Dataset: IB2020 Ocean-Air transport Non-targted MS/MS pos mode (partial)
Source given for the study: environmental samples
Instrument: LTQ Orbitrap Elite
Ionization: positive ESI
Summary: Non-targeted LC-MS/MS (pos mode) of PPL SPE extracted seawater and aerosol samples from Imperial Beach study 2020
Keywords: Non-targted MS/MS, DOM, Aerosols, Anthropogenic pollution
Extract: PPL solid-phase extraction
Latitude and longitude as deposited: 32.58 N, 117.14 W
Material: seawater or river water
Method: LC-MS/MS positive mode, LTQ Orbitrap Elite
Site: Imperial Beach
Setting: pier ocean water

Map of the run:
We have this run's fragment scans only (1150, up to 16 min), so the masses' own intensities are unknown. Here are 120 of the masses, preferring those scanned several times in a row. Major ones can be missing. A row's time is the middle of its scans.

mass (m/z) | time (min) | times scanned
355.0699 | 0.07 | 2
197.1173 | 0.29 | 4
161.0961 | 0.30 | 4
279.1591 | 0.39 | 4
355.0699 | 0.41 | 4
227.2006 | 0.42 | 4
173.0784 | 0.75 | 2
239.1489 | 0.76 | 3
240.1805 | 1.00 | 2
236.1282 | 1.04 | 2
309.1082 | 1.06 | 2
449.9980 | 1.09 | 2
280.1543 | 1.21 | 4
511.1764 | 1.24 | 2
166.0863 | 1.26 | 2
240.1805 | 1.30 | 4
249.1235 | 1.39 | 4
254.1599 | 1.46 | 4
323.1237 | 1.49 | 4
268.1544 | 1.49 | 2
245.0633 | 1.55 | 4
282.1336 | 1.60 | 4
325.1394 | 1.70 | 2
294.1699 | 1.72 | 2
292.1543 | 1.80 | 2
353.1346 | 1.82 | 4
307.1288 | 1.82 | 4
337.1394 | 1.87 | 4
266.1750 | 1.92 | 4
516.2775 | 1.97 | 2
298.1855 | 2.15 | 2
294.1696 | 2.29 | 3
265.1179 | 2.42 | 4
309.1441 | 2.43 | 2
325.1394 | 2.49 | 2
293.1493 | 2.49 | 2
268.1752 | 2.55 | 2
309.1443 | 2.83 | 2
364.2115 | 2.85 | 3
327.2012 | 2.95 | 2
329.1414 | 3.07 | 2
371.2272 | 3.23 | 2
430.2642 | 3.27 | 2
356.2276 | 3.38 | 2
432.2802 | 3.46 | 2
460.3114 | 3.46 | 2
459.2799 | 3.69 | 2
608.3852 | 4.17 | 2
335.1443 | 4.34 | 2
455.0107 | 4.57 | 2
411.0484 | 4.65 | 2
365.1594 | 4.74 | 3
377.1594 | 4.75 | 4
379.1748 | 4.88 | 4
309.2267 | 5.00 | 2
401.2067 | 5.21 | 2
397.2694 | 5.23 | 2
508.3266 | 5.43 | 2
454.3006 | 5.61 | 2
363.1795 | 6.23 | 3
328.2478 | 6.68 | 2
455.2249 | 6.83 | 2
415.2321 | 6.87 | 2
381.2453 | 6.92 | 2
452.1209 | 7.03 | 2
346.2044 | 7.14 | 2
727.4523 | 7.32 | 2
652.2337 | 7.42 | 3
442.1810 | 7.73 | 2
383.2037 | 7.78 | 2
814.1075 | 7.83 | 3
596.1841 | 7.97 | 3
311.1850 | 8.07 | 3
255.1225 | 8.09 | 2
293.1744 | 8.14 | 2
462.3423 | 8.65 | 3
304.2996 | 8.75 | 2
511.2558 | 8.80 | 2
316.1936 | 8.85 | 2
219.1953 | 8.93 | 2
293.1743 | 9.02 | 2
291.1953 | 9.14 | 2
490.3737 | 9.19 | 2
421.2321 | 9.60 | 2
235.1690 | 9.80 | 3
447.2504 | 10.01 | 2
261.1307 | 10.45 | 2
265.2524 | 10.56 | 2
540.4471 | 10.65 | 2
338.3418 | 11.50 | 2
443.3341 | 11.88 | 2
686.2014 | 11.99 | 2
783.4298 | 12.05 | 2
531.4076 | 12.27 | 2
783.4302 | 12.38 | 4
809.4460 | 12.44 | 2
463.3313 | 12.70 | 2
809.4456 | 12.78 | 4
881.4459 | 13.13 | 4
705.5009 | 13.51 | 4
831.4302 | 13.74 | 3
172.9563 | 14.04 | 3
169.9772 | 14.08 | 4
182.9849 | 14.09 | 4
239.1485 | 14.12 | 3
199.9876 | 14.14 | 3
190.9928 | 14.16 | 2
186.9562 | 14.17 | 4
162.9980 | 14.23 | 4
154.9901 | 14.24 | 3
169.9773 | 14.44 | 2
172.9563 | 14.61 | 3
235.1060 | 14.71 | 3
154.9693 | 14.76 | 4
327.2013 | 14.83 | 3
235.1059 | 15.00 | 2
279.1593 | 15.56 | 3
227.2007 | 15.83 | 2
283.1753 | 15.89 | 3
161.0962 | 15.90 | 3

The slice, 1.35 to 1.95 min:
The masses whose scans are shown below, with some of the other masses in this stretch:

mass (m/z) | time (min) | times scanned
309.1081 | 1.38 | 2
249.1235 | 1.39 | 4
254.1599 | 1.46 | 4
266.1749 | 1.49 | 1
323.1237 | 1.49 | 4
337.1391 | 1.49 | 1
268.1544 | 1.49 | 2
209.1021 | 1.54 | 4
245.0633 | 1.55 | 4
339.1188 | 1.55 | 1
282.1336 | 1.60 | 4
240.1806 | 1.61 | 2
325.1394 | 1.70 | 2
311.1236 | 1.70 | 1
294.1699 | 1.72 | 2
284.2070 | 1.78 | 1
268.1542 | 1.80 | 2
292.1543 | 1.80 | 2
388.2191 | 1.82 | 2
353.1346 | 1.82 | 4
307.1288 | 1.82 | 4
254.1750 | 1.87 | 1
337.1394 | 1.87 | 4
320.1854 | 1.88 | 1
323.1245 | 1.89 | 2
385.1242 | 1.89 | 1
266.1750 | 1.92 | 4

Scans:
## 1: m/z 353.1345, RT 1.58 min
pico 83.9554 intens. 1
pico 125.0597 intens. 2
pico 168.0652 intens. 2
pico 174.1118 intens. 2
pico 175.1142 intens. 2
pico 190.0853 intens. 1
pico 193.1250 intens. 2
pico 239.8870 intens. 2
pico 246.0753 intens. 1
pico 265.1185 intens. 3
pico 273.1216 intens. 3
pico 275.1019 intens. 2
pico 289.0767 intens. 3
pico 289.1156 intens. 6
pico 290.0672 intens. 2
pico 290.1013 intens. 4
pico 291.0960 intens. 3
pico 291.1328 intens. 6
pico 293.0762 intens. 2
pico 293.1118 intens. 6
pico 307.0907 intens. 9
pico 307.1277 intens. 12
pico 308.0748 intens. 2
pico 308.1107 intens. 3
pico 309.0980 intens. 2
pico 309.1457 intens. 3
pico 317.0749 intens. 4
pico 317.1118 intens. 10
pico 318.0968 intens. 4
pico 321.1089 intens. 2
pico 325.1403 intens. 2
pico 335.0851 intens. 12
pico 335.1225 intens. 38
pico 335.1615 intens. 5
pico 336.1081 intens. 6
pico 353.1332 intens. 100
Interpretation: Ion formula probably C16H21N2O7+. A better scan would help confirm this. (p = 0.86).
Peak assignments: 125.0597 = C7H9O2+ | 168.0652 = C8H10NO3+ | 174.1118 = C8H16NO3+ | 273.1216 = C15H17N2O3+ | 275.1019 = C14H15N2O4+ | 290.1013 = C15H16NO5+ | 291.0960 = C14H15N2O5+ | 291.1328 = C15H19N2O4+ | 293.0762 = C13H13N2O6+ | 293.1118 = C14H17N2O5+ | 307.0907 = C14H15N2O6+ | 307.1277 = C15H19N2O5+ | 308.0748 = C14H14NO7+ | 308.1107 = C15H18NO6+ | 317.1118 = C16H17N2O5+ | 318.0968 = C16H16NO6+ | 335.1225 = C16H19N2O6+ | 353.1332 = C16H21N2O7+ precursor

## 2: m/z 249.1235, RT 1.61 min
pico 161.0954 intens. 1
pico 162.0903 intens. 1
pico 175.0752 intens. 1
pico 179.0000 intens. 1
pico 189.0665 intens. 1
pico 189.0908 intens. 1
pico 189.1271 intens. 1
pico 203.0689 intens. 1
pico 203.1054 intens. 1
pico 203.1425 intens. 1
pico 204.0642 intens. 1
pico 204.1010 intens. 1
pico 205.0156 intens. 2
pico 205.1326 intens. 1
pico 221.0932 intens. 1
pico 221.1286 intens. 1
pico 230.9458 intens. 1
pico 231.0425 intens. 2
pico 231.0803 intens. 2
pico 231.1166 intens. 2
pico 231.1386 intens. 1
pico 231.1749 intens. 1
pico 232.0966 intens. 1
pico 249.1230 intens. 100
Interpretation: The ion is C13H17N2O3+. A better scan would help confirm this.

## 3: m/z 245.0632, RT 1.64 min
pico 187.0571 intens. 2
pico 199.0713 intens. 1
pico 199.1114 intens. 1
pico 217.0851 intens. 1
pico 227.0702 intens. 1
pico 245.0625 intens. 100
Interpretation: Tentative formulas, best first: C14H13O2S+ 0.10.

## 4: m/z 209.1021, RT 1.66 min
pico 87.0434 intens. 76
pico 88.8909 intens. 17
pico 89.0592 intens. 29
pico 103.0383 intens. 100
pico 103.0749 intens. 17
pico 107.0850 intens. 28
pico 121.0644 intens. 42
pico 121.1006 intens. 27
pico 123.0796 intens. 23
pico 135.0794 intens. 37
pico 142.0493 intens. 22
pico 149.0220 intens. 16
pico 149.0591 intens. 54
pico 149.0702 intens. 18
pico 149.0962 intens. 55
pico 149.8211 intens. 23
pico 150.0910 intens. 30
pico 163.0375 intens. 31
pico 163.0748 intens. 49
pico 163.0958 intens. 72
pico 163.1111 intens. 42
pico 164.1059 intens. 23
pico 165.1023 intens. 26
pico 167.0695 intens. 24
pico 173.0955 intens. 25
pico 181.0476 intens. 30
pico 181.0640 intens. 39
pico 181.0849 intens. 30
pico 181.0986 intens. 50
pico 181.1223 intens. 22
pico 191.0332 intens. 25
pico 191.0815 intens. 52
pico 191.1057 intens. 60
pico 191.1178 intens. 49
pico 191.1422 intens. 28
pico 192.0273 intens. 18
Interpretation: Neutral losses: CH2O2 to 163.0958. Low-mass fragments fit 163.1111 C11H15O+, 163.0958 C7H15O4+, 142.0493 C6H8NO3+, 103.0749 C5H11O2+, 103.0383 C4H7O3+, 89.0592 C4H9O2+, 87.0434 C4H7O2+. Possible markers: 89.0592 (polyethylene glycol unit). Tentative formulas, best first: C8H17O6+ 0.32.

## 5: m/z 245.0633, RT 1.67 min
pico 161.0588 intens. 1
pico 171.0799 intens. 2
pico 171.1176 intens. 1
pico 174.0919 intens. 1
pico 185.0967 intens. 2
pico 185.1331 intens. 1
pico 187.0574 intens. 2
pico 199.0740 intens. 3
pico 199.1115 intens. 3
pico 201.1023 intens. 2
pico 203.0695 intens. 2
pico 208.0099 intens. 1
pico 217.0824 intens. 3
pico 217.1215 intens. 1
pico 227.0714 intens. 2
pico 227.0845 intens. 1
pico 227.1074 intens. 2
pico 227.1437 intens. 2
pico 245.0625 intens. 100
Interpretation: Ion formula probably C8H14NaO7+.

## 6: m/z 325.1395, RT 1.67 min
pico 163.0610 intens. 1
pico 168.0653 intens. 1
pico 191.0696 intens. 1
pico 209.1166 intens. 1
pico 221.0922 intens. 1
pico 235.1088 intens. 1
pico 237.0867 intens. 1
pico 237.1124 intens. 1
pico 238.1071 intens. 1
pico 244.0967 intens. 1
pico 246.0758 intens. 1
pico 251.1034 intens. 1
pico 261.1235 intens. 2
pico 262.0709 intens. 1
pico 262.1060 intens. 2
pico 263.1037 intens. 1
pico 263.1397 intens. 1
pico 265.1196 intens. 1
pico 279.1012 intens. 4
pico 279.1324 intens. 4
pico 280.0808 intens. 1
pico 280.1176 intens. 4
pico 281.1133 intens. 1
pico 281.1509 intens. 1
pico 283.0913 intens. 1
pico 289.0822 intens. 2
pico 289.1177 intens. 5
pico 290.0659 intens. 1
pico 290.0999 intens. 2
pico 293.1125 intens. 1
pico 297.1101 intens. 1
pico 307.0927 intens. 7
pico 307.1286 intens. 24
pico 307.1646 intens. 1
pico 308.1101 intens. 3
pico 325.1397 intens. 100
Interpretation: C15H21N2O6+; most likely C15H20N2O6 as [M+H]+. No structure assigned. (p = 0.79).
Peak assignments: 237.0867 = C11H13N2O4+ | 262.1060 = C14H16NO4+ | 279.1324 = C14H19N2O4+ | 280.1176 = C14H18NO5+ | 289.1177 = C15H17N2O4+ | 293.1125 = C14H17N2O5+ | 307.1286 = C15H19N2O5+ | 325.1397 = C15H21N2O6+ precursor

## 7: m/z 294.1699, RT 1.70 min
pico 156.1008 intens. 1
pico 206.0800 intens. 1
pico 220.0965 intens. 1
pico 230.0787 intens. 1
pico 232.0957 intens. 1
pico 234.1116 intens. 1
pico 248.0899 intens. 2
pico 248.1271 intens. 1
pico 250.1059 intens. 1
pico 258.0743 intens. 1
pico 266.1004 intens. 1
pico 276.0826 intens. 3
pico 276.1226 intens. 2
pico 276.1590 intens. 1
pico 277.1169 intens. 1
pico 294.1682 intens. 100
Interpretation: Likely metal adduct ion. A better scan would help confirm this. (p = 0.70)

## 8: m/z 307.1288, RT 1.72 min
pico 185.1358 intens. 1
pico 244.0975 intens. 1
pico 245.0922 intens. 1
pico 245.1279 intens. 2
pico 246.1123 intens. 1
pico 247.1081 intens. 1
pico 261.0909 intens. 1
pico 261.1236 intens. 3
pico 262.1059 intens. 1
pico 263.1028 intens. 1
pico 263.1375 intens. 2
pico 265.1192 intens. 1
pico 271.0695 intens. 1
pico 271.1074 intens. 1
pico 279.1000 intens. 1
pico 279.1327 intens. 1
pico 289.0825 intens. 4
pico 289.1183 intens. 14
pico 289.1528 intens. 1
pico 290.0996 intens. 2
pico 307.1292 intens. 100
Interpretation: The ion is C15H19N2O5+.

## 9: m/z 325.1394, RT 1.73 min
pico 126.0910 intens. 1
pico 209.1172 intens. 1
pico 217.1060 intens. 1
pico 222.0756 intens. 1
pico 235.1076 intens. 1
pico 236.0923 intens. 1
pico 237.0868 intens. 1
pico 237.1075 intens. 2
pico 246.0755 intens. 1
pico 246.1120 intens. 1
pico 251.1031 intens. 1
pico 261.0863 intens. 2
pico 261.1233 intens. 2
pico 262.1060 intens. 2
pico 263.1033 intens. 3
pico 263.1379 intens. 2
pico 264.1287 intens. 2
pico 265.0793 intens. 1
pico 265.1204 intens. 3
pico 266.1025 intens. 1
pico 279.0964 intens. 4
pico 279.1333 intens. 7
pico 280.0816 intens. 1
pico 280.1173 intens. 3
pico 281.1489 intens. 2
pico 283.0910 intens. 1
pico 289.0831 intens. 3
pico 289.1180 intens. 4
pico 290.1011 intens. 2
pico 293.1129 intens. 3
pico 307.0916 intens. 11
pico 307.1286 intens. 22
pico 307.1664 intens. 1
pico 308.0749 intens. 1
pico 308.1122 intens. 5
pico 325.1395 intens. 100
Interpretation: C15H21N2O6+; most likely C15H20N2O6 as [M+H]+. No structure assigned. (p = 0.80).
Peak assignments: 126.0910 = C7H12NO+ | 209.1172 = C12H17O3+ | 217.1060 = C10H17O5+ | 222.0756 = C11H12NO4+ | 235.1076 = C12H15N2O3+ | 237.0868 = C11H13N2O4+ | 237.1075 = C8H17N2O6+ | 246.0755 = C13H12NO4+ | 246.1120 = C14H16NO3+ | 261.0863 = C13H13N2O4+ | 262.1060 = C14H16NO4+ | 263.1379 = C14H19N2O3+ | 279.0964 = C13H15N2O5+ | 279.1333 = C14H19N2O4+ | 280.1173 = C14H18NO5+ | 281.1489 = C14H21N2O4+ | 283.0910 = C12H15N2O6+ | 289.1180 = C15H17N2O4+ | 290.1011 = C15H16NO5+ | 293.1129 = C14H17N2O5+ | 307.1286 = C15H19N2O5+ | 308.1122 = C15H18NO6+ | 325.1395 = C15H21N2O6+ precursor

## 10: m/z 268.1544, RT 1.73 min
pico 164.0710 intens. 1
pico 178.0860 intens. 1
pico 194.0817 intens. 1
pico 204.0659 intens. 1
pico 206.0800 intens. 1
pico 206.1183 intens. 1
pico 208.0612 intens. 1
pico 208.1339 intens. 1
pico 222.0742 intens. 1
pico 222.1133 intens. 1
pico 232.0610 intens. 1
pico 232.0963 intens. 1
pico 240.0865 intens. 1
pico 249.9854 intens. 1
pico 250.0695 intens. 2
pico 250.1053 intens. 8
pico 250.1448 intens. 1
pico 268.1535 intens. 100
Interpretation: The ion is C14H22NO4+. Another ion of the same compound would help confirm this.

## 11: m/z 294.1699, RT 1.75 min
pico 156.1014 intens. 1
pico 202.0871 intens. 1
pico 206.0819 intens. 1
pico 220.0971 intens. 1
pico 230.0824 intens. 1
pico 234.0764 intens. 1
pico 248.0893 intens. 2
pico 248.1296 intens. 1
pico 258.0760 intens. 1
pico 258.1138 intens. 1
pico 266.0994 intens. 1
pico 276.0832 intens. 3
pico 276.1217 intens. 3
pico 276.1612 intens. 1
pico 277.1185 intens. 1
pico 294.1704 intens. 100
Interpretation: Likely metal adduct ion. A better scan would help confirm this. (p = 0.70)

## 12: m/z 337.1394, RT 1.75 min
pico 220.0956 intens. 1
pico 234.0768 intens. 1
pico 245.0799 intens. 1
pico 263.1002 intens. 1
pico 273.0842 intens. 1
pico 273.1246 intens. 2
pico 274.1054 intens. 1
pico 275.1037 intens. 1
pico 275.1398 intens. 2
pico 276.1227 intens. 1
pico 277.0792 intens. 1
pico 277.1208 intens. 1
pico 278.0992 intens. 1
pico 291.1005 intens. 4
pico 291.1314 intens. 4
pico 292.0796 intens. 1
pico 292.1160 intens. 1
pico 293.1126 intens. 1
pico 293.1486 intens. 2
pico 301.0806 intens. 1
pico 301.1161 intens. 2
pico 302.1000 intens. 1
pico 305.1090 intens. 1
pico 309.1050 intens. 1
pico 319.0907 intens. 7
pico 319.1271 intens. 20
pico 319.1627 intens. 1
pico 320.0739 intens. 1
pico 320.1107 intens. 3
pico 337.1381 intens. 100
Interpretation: Ion formula probably C16H21N2O6+. (p = 0.85).
Peak assignments: 292.1160 = C15H18NO5+ | 293.1126 = C14H17N2O5+ | 293.1486 = C15H21N2O4+ | 301.1161 = C16H17N2O4+ | 302.1000 = C16H16NO5+ | 319.1271 = C16H19N2O5+ | 320.1107 = C16H18NO6+ | 337.1381 = C16H21N2O6+ precursor

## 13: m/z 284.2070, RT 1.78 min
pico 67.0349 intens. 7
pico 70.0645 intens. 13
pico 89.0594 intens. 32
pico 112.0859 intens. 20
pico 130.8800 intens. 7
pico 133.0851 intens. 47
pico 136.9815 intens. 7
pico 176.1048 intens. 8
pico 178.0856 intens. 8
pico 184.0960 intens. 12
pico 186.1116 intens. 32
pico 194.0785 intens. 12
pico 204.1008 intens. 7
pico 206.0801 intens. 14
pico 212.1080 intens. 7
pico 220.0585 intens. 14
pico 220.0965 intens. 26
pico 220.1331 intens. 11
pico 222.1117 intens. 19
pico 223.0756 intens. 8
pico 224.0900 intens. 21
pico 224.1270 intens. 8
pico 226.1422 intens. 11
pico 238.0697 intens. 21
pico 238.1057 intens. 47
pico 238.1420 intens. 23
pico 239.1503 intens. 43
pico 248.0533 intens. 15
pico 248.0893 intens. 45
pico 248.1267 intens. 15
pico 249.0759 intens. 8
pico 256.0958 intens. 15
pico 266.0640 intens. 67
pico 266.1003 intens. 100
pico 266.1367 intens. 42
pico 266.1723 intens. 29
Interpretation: Ion formula probably C12H30NO6+.

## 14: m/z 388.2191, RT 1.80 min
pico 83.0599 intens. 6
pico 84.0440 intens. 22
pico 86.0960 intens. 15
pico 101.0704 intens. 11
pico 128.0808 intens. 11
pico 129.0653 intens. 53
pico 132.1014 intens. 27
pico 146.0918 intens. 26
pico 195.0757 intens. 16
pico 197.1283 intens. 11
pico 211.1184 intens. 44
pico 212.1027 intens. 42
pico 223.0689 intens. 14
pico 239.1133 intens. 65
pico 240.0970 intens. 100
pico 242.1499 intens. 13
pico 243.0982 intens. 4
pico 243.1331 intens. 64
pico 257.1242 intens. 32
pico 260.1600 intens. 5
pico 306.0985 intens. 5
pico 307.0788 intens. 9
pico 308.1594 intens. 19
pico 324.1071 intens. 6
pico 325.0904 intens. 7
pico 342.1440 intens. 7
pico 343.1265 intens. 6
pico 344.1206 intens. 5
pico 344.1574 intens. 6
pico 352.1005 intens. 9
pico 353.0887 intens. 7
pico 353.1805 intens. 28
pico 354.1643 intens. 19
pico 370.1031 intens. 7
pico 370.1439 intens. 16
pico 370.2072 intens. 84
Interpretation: C16H30N5O6+; most likely C16H29N5O6 as [M+H]+. No structure assigned. (p = 0.97).
Peak assignments: 83.0599 = C4H7N2+ | 84.0440 = C4H6NO+ | 86.0960 = C5H12N+ | 101.0704 = C4H9N2O+ | 128.0808 = C5H10N3O+ | 129.0653 = C5H9N2O2+ | 132.1014 = C6H14NO2+ | 146.0918 = C5H12N3O2+ | 195.0757 = C9H11N2O3+ | 197.1283 = C10H17N2O2+ | 211.1184 = C9H15N4O2+ | 212.1027 = C9H14N3O3+ | 239.1133 = C10H15N4O3+ | 240.0970 = C10H14N3O4+ | 243.1331 = C11H19N2O4+ | 257.1242 = C10H17N4O4+ | 260.1600 = C11H22N3O4+ | 308.1594 = C15H22N3O4+ | 353.1805 = C16H25N4O5+ | 370.2072 = C16H28N5O5+
Structure candidates for C16H29N5O6 [M+H]+, most likely first: Gln-Gln-Leu, CC(C)CC(NC(=O)C(CCC(N)=O)NC(=O)C(N)CCC(N)=O)C(=O)O 0.28 | Gln-Gln-Ile, CCC(C)C(NC(=O)C(CCC(N)=O)NC(=O)C(N)CCC(N)=O)C(=O)O 0.15 | something else 0.57

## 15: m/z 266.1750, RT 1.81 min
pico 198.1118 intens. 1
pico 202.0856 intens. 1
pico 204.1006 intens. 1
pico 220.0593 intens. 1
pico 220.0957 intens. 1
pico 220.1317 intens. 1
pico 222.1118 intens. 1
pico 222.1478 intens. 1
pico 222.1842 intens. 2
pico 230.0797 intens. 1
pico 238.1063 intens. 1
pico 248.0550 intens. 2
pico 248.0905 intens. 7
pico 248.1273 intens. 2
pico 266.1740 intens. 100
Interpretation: Ion formula probably C15H24NO3+. A better scan would help confirm this.

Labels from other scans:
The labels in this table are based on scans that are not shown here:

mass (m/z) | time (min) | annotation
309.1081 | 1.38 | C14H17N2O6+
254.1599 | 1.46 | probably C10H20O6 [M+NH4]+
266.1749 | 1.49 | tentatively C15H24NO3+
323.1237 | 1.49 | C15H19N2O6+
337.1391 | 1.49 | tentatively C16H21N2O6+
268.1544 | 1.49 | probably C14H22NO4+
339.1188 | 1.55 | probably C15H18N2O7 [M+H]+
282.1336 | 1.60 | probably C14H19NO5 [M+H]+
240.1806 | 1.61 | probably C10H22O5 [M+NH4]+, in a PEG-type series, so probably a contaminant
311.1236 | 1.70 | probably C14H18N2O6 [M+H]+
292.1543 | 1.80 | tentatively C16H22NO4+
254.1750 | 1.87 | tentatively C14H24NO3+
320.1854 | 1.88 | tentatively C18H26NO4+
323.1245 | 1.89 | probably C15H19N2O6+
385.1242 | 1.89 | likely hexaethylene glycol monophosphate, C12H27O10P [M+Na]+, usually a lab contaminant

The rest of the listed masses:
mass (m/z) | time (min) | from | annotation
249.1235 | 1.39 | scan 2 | probably C13H17N2O3+
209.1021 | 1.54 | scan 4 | unlabelled
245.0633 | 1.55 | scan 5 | tentatively C8H14NaO7+
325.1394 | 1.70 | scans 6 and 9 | probably C15H20N2O6 [M+H]+
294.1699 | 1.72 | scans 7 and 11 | probably a metal adduct ion
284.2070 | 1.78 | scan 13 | tentatively C12H30NO6+, in a PEG-type series, so probably a contaminant
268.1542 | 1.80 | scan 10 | probably C14H22NO4+
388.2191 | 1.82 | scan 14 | probably C16H29N5O6 [M+H]+
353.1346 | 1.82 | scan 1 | tentatively C16H21N2O7+
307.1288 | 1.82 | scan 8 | probably C15H19N2O5+
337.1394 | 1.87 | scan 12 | tentatively C16H21N2O6+
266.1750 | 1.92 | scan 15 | tentatively C15H24NO3+